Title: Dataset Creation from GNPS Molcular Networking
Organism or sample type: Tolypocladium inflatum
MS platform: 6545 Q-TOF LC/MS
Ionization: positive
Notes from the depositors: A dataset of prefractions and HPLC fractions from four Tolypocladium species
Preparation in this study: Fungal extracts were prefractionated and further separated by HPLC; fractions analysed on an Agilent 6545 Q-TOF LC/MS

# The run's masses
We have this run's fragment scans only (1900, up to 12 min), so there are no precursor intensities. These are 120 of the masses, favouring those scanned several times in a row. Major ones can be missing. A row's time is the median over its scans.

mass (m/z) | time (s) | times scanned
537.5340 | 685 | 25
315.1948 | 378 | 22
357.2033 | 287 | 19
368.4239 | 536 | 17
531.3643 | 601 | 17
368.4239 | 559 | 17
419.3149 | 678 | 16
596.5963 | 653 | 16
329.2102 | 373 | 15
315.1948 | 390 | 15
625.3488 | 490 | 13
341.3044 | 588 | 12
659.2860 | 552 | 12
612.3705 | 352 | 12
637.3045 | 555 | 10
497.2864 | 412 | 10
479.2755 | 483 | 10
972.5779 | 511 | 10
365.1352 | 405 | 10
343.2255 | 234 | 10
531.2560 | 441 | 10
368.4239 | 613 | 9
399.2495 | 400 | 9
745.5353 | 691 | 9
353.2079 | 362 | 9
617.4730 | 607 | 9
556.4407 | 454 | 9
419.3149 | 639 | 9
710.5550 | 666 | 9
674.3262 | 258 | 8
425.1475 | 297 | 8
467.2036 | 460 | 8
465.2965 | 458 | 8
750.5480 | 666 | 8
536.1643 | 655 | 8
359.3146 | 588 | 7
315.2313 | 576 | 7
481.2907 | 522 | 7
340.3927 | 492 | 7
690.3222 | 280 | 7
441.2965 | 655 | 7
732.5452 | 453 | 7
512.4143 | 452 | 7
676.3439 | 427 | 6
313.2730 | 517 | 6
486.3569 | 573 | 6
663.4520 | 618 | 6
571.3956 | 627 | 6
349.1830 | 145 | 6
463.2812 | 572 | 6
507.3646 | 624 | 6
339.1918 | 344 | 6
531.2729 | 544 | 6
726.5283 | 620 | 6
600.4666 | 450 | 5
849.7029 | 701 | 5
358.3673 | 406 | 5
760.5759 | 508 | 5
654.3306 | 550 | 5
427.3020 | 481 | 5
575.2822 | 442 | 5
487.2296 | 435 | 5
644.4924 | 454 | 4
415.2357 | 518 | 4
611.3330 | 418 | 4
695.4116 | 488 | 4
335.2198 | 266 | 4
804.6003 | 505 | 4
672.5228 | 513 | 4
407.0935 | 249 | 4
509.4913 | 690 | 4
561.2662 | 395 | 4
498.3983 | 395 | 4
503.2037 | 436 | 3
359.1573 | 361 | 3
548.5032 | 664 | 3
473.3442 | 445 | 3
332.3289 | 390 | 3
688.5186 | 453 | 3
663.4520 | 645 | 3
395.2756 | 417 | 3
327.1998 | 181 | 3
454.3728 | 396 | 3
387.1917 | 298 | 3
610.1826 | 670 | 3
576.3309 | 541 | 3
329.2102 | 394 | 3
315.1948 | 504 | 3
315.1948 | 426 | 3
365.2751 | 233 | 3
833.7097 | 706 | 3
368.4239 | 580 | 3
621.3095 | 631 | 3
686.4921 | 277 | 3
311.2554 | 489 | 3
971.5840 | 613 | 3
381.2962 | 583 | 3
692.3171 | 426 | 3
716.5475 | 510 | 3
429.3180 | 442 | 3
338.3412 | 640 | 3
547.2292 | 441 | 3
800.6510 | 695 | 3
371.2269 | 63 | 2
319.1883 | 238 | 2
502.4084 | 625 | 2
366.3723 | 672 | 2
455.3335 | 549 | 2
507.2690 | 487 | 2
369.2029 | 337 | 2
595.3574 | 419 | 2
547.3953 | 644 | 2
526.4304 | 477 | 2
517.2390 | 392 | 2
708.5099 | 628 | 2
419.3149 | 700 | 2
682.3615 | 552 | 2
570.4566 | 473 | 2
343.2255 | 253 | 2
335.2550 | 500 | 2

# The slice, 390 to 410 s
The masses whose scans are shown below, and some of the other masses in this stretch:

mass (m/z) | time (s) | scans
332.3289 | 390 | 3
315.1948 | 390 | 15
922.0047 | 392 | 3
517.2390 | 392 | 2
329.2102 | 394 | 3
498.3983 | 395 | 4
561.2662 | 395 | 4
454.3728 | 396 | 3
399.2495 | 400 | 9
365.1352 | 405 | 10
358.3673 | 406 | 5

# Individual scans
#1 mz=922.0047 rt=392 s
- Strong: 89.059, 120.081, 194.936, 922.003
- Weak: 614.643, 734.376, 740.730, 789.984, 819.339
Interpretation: Low-mass fragments fit 120.081 C8H10N+, 89.059 C4H9O2+. Formula: undetermined. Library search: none.

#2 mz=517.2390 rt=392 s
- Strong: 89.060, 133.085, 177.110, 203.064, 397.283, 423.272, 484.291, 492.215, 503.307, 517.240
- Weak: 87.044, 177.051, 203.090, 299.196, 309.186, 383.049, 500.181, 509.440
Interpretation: Low-mass fragments fit 89.060 C4H9O2+, 87.044 C4H7O2+. Formula: undetermined. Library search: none.

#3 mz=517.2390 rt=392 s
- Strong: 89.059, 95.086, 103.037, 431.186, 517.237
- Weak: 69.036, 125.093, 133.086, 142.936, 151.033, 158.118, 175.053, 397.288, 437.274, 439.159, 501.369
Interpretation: Low-mass fragments fit 158.118 C8H16NO2+, 133.086 C6H13O3+, 95.086 C7H11+, 89.059 C4H9O2+. Formula: undetermined. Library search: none.

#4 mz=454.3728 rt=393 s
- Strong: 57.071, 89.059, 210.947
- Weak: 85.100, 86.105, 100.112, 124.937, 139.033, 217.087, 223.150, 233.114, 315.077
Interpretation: Ion formula probably C23H52NO7+. A better scan would help confirm this. (p = 0.73).
Structure candidates for C23H48O7 [M+NH4]+, most likely first:
  CCCCCCCCCCCOCCOCCOCCOCCOCCOCCO: 0.29
  CCCCCCCOCCOCCOCCOCCOCCOCCOCCCC: 0.03
  something else: 0.68
Annotated peaks:
  m/z 89.059 C4H9O2+
  m/z 57.071 C4H9+

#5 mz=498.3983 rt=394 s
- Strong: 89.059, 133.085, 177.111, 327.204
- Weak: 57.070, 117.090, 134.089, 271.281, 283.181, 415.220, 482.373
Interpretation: [M+NH4]+ of C25H52O8; a weak lead is CCCCCCCCCCCOCCOCCOCCOCCOCCOCCOCCO or something close to it. (p = 0.52).
Annotated peaks:
  m/z 133.085 C6H13O3+
  m/z 117.090 C6H13O2+
  m/z 89.059 C4H9O2+
  m/z 57.070 C4H9+

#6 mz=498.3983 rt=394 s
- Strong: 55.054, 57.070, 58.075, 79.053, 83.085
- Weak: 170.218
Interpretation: C25H56NO8+; most likely C25H52O8 as [M+NH4]+. No structure assigned. A better scan would help confirm this. (p = 0.89).
Structure candidates for C25H52O8 [M+NH4]+, most likely first:
  CCCCCCCCCCCOCCOCCOCCOCCOCCOCCOCCO: 0.43
  something else: 0.57
Annotated peaks:
  m/z 83.085 C6H11+
  m/z 57.070 C4H9+
  m/z 55.054 C4H7+

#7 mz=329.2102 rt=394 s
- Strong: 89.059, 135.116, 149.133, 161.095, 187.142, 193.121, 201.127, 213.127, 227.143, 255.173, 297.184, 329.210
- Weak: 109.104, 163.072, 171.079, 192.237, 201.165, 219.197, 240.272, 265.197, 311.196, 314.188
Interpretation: Composition C21H29O3+; not identified further. (p = 0.92).
Structure candidates for C21H28O3 [M+H]+, most likely first:
  COC(=O)C1(C)CCCC2(C)c3cc(O)c(C(C)C)cc3C=CC12: 0.11
  Cc1c(C(C)C)ccc2c1C(=O)CC1C(C)(C(=O)O)CCCC21C: 0.10
  something else: 0.79
Annotated peaks:
  m/z 329.210 C21H29O3+ (precursor)
  m/z 297.184 C20H25O2+ (loss of CH4O)
  m/z 255.173 C18H23O+ (loss of C3H6O2)
  m/z 227.143 C16H19O+
  m/z 213.127 C15H17O+
  m/z 201.127 C14H17O+
  m/z 161.095 C11H13O+
  m/z 149.133 C11H17+
  m/z 135.116 C10H15+

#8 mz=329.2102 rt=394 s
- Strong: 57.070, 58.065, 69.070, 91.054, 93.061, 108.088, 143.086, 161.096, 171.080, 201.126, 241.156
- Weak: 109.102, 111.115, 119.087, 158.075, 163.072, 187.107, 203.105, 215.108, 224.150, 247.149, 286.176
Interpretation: Ion formula probably C21H29O3+. (p = 0.80).
Structure candidates for C21H28O3 [M+H]+, most likely first:
  8-(4-phenylmethoxyphenoxy)octan-1-ol, OCCCCCCCCOc1ccc(OCc2ccccc2)cc1: 0.18
  something else: 0.82
Annotated peaks:
  m/z 247.149 C19H19+
  m/z 215.108 C14H15O2+
  m/z 203.105 C13H15O2+
  m/z 201.126 C14H17O+
  m/z 171.080 C12H11O+
  m/z 161.096 C11H13O+
  m/z 143.086 C11H11+
  m/z 109.102 C8H13+
  m/z 91.054 C7H7+
  m/z 69.070 C5H9+
  m/z 57.070 C4H9+

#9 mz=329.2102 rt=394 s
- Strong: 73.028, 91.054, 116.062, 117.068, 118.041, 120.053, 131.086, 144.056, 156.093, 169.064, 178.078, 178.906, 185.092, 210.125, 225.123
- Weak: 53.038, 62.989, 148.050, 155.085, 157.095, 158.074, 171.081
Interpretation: Ion formula probably C21H29O3+. (p = 0.68).
Annotated peaks:
  m/z 210.125 C12H18O3+•
  m/z 178.078 C14H10+•
  m/z 171.081 C12H11O+
  m/z 169.064 C12H9O+
  m/z 156.093 C12H12+•
  m/z 155.085 C12H11+
  m/z 131.086 C10H11+
  m/z 118.041 C8H6O+•
  m/z 116.062 C9H8+•
  m/z 91.054 C7H7+
  m/z 73.028 C3H5O2+
  m/z 53.038 C4H5+

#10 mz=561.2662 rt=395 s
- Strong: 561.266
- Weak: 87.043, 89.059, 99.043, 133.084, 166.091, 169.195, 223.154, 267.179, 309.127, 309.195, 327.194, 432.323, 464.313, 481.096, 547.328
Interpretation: Ion formula probably C28H42NaO10+. (p = 0.53).
Annotated peaks:
  m/z 561.266 C28H42NaO10+ (precursor)
  m/z 267.179 C12H27O6+
  m/z 223.154 C10H23O5+
  m/z 169.195 C12H25+
  m/z 99.043 C5H7O2+
  m/z 89.059 C4H9O2+
  m/z 87.043 C4H7O2+

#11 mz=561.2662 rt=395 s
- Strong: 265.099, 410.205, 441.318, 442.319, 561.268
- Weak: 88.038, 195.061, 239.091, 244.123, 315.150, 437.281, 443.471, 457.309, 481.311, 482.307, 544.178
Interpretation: Mass differences fit SO3 to 481.311. Low-mass fragments fit 88.038 C3H6NO2+. Formula: undetermined. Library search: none.

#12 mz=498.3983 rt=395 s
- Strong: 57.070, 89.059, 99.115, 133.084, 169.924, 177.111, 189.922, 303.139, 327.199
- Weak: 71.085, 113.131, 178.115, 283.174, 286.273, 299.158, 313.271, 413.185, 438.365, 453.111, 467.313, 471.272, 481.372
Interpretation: Ion formula probably C25H56NO8+. (p = 0.59).
Annotated peaks:
  m/z 481.372 C25H53O8+ (loss of NH3)
  m/z 327.199 C14H31O8+
  m/z 283.174 C12H27O7+
  m/z 177.111 C8H17O4+
  m/z 89.059 C4H9O2+
  m/z 71.085 C5H11+
  m/z 57.070 C4H9+

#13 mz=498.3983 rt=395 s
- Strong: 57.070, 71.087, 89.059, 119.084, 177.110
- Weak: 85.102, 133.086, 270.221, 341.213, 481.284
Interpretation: [M+NH4]+ of C25H52O8; a weak lead is CCCCCCCCCCCOCCOCCOCCOCCOCCOCCOCCO or something close to it. (p = 0.53).
Annotated peaks:
  m/z 270.221 C19H28N+
  m/z 133.086 C6H13O3+
  m/z 89.059 C4H9O2+
  m/z 57.070 C4H9+

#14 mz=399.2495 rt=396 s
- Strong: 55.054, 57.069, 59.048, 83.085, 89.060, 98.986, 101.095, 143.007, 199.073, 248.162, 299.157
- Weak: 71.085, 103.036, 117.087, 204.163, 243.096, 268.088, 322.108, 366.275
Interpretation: [M+H]+ of C18H39O7P; best candidate, uncertain: Tri(butoxyethyl)phosphate, CCCCOCCOP(=O)(OCCOCCCC)OCCOCCCC. (p = 0.57). Likely class: Organic phosphoric acids and derivatives. A better scan would help confirm this.
Structure candidates for C18H39O7P [M+H]+, most likely first:
  Tri(butoxyethyl)phosphate, CCCCOCCOP(=O)(OCCOCCCC)OCCOCCCC: 0.57
  tris[2-[(2-methylpropan-2-yl)oxy]ethyl] phosphate, CC(C)(C)OCCOP(=O)(OCCOC(C)(C)C)OCCOC(C)(C)C: 0.03
  something else: 0.40
Annotated peaks:
  m/z 199.073 C6H16O5P+
  m/z 101.095 C6H13O+
  m/z 89.060 C4H9O2+
  m/z 83.085 C6H11+
  m/z 71.085 C5H11+
  m/z 55.054 C4H7+

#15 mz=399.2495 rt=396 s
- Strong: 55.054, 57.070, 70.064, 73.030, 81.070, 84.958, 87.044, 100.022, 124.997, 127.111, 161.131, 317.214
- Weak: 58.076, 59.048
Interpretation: Low-mass fragments fit 87.044 C4H7O2+, 81.070 C6H9+, 70.064 C4H8N+, 57.070 C4H9+, 55.054 C4H7+. Formula: undetermined. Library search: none.

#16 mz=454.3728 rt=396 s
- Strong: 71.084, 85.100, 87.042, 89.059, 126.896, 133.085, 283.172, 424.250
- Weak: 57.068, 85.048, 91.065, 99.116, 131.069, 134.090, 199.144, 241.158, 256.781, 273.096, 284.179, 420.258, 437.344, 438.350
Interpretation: Ion formula probably C23H52NO7+. A better scan would help confirm this.

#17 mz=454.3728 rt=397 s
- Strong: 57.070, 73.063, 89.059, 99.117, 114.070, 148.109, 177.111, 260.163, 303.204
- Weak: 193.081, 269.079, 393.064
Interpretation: C23H52NO7+; most likely C23H48O7 as [M+NH4]+. No structure assigned. (p = 0.74).
Structure candidates for C23H48O7 [M+NH4]+, most likely first:
  CCCCCCCCCCCOCCOCCOCCOCCOCCOCCO: 0.46
  CCCCCCCOCCOCCOCCOCCOCCOCCOCCCC: 0.05
  something else: 0.49
Annotated peaks:
  m/z 177.111 C8H17O4+
  m/z 99.117 C7H15+
  m/z 89.059 C4H9O2+
  m/z 57.070 C4H9+

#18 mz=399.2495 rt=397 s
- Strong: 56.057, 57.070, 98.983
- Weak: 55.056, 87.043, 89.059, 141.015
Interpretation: [M+H]+ of C18H39O7P; best candidate, uncertain: Tri(butoxyethyl)phosphate, CCCCOCCOP(=O)(OCCOCCCC)OCCOCCCC. (p = 0.51).
Structure candidates for C18H39O7P [M+H]+, most likely first:
  Tri(butoxyethyl)phosphate, CCCCOCCOP(=O)(OCCOCCCC)OCCOCCCC: 0.51
  tris[2-(2-methylpropoxy)ethyl] phosphate, CC(C)COCCOP(=O)(OCCOCC(C)C)OCCOCC(C)C: 0.22
  tris(2-butan-2-yloxyethyl) phosphate, CCC(C)OCCOP(=O)(OCCOC(C)CC)OCCOC(C)CC: 0.03
  something else: 0.24
Annotated peaks:
  m/z 98.983 H4O4P+
  m/z 89.059 C4H9O2+
  m/z 87.043 C4H7O2+
  m/z 57.070 C4H9+

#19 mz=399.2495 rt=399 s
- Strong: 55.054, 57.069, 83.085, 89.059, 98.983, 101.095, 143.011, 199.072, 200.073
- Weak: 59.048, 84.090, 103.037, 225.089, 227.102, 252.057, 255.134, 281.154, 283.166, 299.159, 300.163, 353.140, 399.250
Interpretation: [M+H]+, C18H39O7P, CCCCOCCOP(=O)(OCCOCCCC)OCCOCCCC, Tri(butoxyethyl)phosphate [level 2].
Annotated peaks:
  m/z 399.250 C18H40O7P+ (precursor)
  m/z 225.089 C8H18O5P+
  m/z 199.072 C6H16O5P+
  m/z 143.011 C2H8O5P+
  m/z 101.095 C6H13O+
  m/z 98.983 H4O4P+
  m/z 89.059 C4H9O2+
  m/z 83.085 C6H11+
  m/z 59.048 C3H7O+
  m/z 57.069 C4H9+
  m/z 55.054 C4H7+

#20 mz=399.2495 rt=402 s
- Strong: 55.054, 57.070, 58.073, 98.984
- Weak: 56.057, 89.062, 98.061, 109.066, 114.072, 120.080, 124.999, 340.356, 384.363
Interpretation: [M+H]+ of C18H39O7P; best candidate, uncertain: Tri(butoxyethyl)phosphate, CCCCOCCOP(=O)(OCCOCCCC)OCCOCCCC. (p = 0.51).
Structure candidates for C18H39O7P [M+H]+, most likely first:
  Tri(butoxyethyl)phosphate, CCCCOCCOP(=O)(OCCOCCCC)OCCOCCCC: 0.51
  tris[2-(2-methylpropoxy)ethyl] phosphate, CC(C)COCCOP(=O)(OCCOCC(C)C)OCCOCC(C)C: 0.22
  tris(2-butan-2-yloxyethyl) phosphate, CCC(C)OCCOP(=O)(OCCOC(C)CC)OCCOC(C)CC: 0.03
  something else: 0.24
Annotated peaks:
  m/z 124.999 C2H6O4P+
  m/z 109.066 C7H9O+
  m/z 98.984 H4O4P+
  m/z 57.070 C4H9+
  m/z 55.054 C4H7+

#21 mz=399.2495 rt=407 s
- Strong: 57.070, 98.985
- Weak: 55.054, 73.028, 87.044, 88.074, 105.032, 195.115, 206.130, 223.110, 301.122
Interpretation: [M+H]+ of C18H39O7P; best candidate, uncertain: Tri(butoxyethyl)phosphate, CCCCOCCOP(=O)(OCCOCCCC)OCCOCCCC. (p = 0.51).
Structure candidates for C18H39O7P [M+H]+, most likely first:
  Tri(butoxyethyl)phosphate, CCCCOCCOP(=O)(OCCOCCCC)OCCOCCCC: 0.51
  tris[2-(2-methylpropoxy)ethyl] phosphate, CC(C)COCCOP(=O)(OCCOCC(C)C)OCCOCC(C)C: 0.22
  tris(2-butan-2-yloxyethyl) phosphate, CCC(C)OCCOP(=O)(OCCOC(C)CC)OCCOC(C)CC: 0.03
  something else: 0.24
Annotated peaks:
  m/z 195.115 C8H20O3P+
  m/z 87.044 C4H7O2+
  m/z 73.028 C3H5O2+
  m/z 57.070 C4H9+
  m/z 55.054 C4H7+

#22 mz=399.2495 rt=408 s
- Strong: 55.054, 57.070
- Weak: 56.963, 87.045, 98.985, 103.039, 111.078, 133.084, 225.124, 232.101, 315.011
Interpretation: Likely Tri(butoxyethyl)phosphate, CCCCOCCOP(=O)(OCCOCCCC)OCCOCCCC (C18H39O7P, [M+H]+). A better scan would help confirm this. (p = 0.81).
Structure candidates for C18H39O7P [M+H]+, most likely first:
  Tri(butoxyethyl)phosphate, CCCCOCCOP(=O)(OCCOCCCC)OCCOCCCC: 0.81
  something else: 0.19
Annotated peaks:
  m/z 225.124 C9H22O4P+
  m/z 103.039 C4H7O3+
  m/z 57.070 C4H9+
  m/z 55.054 C4H7+

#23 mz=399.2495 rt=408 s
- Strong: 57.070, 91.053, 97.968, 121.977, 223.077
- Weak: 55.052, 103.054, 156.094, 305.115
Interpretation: Likely Tri(butoxyethyl)phosphate, CCCCOCCOP(=O)(OCCOCCCC)OCCOCCCC (C18H39O7P, [M+H]+). (p = 0.81). Likely class: Organic phosphoric acids and derivatives. A better scan would help confirm this.
Structure candidates for C18H39O7P [M+H]+, most likely first:
  Tri(butoxyethyl)phosphate, CCCCOCCOP(=O)(OCCOCCCC)OCCOCCCC: 0.81
  something else: 0.19
Annotated peaks:
  m/z 103.054 C8H7+
  m/z 91.053 C7H7+
  m/z 57.070 C4H9+

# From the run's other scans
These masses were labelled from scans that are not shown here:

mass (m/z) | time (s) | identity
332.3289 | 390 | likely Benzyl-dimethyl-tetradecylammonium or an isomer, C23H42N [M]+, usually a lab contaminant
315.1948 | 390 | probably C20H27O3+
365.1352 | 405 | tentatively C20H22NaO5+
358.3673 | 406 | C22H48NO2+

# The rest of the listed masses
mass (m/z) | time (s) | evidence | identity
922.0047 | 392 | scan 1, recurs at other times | unlabelled (perhaps background, or a peak's tail)
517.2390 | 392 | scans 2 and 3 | unlabelled
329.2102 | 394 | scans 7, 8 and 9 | C21H29O3+
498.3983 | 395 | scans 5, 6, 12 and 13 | tentatively CCCCCCCCCCCOCCOCCOCCOCCOCCOCCOCCO or an isomer, C25H52O8 [M+NH4]+, usually a lab contaminant
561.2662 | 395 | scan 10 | tentatively C28H42NaO10+
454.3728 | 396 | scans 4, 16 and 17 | probably C23H48O7 [M+NH4]+
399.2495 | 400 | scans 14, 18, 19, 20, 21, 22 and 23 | putatively Tri(butoxyethyl)phosphate, C18H39O7P [M+H]+, usually a lab contaminant